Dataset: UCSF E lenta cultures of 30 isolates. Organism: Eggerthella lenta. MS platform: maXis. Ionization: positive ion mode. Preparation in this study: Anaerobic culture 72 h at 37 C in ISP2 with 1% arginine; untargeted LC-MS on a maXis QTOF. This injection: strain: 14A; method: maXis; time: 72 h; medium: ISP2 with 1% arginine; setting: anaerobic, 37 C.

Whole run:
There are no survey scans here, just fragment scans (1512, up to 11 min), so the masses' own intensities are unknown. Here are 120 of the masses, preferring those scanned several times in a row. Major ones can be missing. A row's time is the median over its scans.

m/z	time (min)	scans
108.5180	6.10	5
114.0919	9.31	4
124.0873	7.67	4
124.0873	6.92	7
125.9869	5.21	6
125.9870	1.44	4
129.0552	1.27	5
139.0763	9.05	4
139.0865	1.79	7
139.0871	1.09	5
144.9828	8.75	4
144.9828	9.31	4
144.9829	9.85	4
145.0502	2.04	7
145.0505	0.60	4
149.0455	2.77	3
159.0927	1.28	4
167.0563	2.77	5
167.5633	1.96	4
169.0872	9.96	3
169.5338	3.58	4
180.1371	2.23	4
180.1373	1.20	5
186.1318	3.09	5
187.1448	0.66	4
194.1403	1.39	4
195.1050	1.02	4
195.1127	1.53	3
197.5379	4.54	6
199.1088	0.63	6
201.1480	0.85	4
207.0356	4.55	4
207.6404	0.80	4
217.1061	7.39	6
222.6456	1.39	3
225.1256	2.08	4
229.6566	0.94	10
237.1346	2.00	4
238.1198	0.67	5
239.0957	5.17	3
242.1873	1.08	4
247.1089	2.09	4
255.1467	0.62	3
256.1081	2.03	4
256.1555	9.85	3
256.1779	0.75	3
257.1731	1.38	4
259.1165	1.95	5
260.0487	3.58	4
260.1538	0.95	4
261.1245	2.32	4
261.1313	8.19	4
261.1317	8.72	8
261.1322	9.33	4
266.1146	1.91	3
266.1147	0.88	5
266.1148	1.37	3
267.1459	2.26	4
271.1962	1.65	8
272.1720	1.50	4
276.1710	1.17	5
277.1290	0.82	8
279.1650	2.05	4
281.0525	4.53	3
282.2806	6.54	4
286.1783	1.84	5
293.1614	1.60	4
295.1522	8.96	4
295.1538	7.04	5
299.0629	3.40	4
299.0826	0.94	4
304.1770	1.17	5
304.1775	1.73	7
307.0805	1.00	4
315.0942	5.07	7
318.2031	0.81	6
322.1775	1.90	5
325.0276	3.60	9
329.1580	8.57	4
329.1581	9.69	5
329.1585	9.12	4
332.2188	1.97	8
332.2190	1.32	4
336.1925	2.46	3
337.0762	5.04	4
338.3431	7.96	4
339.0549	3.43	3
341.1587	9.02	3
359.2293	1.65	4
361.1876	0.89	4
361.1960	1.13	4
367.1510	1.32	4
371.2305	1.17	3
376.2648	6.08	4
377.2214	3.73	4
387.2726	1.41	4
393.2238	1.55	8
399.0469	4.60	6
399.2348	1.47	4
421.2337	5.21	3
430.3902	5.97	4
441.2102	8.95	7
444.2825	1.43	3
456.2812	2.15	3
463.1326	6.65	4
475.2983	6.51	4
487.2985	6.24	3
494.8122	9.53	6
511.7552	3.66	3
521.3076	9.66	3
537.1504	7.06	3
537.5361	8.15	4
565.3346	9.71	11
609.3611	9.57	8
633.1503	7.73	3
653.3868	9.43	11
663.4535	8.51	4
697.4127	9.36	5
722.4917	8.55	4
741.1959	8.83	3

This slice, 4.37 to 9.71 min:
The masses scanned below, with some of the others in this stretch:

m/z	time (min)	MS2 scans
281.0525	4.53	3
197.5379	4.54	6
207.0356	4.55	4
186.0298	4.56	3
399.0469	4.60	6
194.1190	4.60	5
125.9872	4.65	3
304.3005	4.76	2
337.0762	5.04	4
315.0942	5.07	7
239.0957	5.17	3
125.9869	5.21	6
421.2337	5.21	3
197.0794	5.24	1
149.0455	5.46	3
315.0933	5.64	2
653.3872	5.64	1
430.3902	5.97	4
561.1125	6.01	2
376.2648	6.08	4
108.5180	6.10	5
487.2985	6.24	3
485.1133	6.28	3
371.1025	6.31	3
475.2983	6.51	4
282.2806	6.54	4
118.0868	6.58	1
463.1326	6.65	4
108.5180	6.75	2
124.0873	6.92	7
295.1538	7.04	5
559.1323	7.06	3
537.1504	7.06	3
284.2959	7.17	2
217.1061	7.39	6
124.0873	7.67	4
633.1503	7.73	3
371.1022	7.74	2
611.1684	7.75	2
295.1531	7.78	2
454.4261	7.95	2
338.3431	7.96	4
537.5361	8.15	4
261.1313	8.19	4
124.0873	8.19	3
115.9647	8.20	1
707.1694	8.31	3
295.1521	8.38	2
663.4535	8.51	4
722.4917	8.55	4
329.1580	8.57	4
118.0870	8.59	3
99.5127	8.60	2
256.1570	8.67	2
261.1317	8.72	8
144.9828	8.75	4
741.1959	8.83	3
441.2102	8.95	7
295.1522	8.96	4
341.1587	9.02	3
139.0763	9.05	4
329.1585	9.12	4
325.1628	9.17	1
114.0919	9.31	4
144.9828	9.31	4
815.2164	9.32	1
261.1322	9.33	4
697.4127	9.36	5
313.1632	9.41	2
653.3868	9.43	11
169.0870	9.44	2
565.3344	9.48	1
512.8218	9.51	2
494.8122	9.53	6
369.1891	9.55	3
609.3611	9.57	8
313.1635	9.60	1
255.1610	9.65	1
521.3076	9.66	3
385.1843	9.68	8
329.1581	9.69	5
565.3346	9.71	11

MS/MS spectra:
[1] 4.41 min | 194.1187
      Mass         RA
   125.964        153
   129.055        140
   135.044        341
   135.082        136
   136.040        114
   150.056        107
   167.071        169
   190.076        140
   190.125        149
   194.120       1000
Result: Precursor loses C3H9N to 135.044. Small ions: 135.082 C9H11O+. No formula scored well. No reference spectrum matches.

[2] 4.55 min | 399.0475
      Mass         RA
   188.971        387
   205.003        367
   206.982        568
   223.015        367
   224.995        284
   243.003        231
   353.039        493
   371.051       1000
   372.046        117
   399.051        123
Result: Precursor loses CO to 371.051, C6H8O6 to 223.015. No formula scored well. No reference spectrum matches.

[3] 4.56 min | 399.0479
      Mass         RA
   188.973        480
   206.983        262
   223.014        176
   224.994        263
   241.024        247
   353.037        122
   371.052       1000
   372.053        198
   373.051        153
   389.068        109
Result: Precursor loses CO to 371.052, C6H8O6 to 223.014. No formula scored well. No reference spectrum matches.

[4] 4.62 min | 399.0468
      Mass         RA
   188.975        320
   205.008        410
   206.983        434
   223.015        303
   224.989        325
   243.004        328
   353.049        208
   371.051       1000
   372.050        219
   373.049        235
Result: Precursor loses CO to 371.051, C6H8O6 to 223.015. No formula scored well. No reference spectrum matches.

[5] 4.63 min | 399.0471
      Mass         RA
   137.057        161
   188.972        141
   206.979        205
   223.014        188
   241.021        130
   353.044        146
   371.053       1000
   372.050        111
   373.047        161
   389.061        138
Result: Precursor loses CO to 371.053. Tentative composition C19H15N2O4S2+.

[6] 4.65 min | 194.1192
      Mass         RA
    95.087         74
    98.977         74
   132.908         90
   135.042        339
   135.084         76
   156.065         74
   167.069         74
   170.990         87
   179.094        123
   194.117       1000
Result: Tentative composition C11H16NO2+. A better scan would help confirm this.

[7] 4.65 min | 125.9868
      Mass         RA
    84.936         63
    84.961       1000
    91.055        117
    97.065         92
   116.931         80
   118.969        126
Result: Tentative composition C3H6Cl2N+. A better scan would help confirm this.

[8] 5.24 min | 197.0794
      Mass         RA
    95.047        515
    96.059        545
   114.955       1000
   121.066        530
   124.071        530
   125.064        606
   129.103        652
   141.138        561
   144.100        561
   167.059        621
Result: No formula scored well. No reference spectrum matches.

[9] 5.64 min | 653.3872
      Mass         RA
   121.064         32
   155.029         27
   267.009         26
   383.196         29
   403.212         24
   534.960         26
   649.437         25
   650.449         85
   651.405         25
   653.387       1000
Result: No formula scored well. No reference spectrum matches.

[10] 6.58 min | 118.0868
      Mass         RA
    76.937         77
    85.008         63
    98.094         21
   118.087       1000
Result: The ion is C5H12NO2+.

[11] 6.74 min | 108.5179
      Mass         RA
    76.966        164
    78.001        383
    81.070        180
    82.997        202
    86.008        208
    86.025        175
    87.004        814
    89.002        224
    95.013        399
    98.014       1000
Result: No formula scored well. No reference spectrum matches.

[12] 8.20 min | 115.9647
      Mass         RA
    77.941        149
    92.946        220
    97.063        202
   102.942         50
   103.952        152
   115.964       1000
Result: Reads as inorganic or metal-containing ion.

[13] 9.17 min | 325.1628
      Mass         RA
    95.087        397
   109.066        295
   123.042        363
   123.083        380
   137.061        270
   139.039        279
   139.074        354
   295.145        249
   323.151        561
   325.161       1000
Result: Small ions: 109.066 C7H9O+. No formula scored well. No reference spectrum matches.

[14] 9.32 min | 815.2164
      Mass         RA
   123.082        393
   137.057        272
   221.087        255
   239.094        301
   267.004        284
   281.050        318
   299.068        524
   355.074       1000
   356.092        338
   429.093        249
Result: Reads as siloxane background ion. A better scan would help confirm this.

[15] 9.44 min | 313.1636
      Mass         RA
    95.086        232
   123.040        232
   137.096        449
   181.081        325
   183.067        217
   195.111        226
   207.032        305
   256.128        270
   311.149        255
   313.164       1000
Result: Small ions: 95.086 C7H11+. No formula scored well. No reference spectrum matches.

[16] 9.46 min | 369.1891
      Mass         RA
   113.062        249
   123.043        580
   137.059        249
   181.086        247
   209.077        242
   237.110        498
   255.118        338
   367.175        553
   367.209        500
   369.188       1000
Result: No formula scored well. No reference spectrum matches.

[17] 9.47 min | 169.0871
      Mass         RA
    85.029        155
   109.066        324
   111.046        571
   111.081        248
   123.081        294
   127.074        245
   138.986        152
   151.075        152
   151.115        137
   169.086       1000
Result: Precursor loses CH2O2 to 123.081, C2H4O2 to 109.066. The ion is C9H13O3+. A better scan would help confirm this.

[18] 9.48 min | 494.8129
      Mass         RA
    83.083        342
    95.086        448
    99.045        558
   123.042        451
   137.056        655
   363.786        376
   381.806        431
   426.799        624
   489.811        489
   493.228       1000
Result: Small ions: 99.045 C5H7O2+, 95.086 C7H11+. No formula scored well. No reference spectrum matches.

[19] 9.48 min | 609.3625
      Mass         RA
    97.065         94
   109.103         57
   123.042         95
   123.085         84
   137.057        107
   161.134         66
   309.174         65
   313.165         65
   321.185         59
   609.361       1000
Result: Tentative composition C31H54NaO10+. A better scan would help confirm this.

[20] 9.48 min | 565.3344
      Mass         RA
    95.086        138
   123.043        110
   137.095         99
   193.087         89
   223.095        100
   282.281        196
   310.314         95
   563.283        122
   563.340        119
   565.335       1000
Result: Small ions: 95.086 C7H11+. No formula scored well. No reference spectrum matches.

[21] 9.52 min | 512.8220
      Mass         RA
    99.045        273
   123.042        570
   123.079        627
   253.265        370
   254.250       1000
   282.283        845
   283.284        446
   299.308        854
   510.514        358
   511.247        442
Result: Small ions: 99.045 C5H7O2+. No formula scored well. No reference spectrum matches.

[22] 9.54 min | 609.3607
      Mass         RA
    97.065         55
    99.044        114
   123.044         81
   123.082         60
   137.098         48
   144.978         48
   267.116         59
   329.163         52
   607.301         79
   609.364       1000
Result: Tentative composition C31H54NaO10+. A better scan would help confirm this.

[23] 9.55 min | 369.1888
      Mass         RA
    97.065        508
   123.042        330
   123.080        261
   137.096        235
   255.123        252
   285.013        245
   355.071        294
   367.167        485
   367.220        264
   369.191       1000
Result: Tentative composition C19H29O7+. A better scan would help confirm this.

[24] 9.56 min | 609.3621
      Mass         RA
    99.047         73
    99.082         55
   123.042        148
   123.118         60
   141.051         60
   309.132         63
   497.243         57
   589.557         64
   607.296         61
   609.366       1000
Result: Tentative composition C31H54NaO10+.

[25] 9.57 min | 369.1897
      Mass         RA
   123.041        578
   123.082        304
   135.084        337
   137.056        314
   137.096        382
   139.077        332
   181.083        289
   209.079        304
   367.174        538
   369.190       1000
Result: Tentative composition C19H29O7+. A better scan would help confirm this.

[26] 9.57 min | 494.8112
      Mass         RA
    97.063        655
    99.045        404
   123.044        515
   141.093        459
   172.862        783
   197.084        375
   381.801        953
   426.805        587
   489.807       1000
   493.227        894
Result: Reads as inorganic or metal-containing ion.

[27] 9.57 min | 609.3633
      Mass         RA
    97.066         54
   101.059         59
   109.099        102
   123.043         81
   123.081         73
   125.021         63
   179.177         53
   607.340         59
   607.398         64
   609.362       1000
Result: Tentative composition C31H54NaO10+. A better scan would help confirm this.

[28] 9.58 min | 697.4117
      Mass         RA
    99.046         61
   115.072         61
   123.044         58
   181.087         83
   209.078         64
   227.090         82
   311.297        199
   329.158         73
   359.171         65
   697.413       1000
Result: No formula scored well. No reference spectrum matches.

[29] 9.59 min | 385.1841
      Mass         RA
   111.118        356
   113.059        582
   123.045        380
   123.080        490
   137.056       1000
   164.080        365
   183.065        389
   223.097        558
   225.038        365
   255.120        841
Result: Small ions: 123.045 C7H7O2+, 111.118 C8H15+. No formula scored well. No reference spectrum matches.

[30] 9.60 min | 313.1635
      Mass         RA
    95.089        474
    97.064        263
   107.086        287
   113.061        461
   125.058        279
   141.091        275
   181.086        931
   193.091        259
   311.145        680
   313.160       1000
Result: Small ions: 107.086 C8H11+. No formula scored well. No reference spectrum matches.

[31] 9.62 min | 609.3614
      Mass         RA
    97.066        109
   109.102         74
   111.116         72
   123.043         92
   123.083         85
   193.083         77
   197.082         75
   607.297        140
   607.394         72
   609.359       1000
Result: Tentative composition C31H54NaO10+. A better scan would help confirm this.

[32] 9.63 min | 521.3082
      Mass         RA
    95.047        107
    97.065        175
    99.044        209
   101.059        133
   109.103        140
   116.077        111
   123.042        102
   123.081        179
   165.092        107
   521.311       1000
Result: Tentative composition C27H46NaO8+. A better scan would help confirm this.

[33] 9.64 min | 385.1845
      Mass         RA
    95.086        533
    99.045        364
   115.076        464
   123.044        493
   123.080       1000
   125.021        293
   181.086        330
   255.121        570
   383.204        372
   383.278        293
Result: Tentative composition C19H29O8+. A better scan would help confirm this.

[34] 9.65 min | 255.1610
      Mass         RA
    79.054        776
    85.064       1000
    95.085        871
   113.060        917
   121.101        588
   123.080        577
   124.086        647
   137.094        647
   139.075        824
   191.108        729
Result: Tentative composition C14H23O4+. A better scan would help confirm this. Much of the strong signal is not assigned to this ion.

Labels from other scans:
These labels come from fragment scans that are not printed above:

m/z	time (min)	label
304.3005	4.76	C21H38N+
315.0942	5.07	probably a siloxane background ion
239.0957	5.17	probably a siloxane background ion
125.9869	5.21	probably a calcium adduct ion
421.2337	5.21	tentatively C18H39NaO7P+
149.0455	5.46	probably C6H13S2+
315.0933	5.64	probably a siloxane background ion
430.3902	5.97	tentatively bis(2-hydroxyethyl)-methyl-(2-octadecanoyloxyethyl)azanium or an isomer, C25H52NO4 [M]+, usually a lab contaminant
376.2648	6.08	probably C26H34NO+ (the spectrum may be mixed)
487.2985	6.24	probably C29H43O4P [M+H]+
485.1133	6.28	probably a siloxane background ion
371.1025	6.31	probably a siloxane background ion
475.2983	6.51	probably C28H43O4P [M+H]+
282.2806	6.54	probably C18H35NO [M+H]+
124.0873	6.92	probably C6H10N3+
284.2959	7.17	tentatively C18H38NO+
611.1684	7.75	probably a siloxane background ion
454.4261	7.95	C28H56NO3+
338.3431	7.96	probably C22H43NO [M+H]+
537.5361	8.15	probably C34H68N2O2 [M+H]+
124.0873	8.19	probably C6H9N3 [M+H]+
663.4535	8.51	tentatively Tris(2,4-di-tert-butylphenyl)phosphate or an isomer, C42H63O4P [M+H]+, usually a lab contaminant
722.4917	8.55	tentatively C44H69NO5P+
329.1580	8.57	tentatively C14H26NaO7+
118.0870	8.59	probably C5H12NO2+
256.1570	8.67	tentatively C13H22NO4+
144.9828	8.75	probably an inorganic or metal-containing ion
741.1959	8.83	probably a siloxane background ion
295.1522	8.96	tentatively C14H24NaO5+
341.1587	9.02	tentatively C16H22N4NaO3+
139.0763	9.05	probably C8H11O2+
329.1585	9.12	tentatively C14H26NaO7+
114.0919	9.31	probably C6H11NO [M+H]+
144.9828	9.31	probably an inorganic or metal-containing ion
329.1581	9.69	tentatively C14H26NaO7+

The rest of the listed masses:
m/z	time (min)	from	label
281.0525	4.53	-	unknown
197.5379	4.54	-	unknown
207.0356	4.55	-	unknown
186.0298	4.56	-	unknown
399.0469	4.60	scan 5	tentatively C19H15N2O4S2+
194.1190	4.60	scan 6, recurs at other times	tentatively C11H16NO2+ (perhaps background, or a peak's tail)
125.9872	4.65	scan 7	tentatively C3H6Cl2N+
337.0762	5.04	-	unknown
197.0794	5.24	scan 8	unknown
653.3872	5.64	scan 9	unknown
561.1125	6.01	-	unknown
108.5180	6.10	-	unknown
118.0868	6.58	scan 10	probably C5H12NO2+
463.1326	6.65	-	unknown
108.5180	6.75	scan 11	unknown
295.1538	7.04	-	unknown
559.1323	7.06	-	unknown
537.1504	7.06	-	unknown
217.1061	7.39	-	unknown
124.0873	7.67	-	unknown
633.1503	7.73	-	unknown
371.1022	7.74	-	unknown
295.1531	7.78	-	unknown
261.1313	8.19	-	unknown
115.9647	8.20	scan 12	probably an inorganic or metal-containing ion
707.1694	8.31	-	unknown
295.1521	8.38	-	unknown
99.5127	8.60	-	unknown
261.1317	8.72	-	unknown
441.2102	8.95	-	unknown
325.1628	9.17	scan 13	unknown
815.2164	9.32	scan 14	probably a siloxane background ion
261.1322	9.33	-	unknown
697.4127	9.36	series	probably a PEG-type polymer or detergent, one of a series 44.026 Da apart in neutral mass
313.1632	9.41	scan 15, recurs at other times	unknown (perhaps background, or a peak's tail)
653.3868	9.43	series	probably a PEG-type polymer or detergent, one of a series 44.026 Da apart in neutral mass
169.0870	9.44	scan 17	probably C9H13O3+
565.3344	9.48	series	probably a PEG-type polymer or detergent, one of a series 44.026 Da apart in neutral mass
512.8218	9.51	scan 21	unknown
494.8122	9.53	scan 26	probably an inorganic or metal-containing ion
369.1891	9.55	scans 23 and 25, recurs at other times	tentatively C19H29O7+ (perhaps background, or a peak's tail)
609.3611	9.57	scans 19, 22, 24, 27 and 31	tentatively C31H54NaO10+, in a PEG-type series, so probably a contaminant
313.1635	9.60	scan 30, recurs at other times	unknown (perhaps background, or a peak's tail)
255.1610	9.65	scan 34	tentatively C14H23O4+ (the spectrum may be mixed)
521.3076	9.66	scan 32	tentatively C27H46NaO8+, in a PEG-type series, so probably a contaminant
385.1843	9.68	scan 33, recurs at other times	tentatively C19H29O8+ (perhaps background, or a peak's tail)
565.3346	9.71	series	probably a PEG-type polymer or detergent, one of a series 44.026 Da apart in neutral mass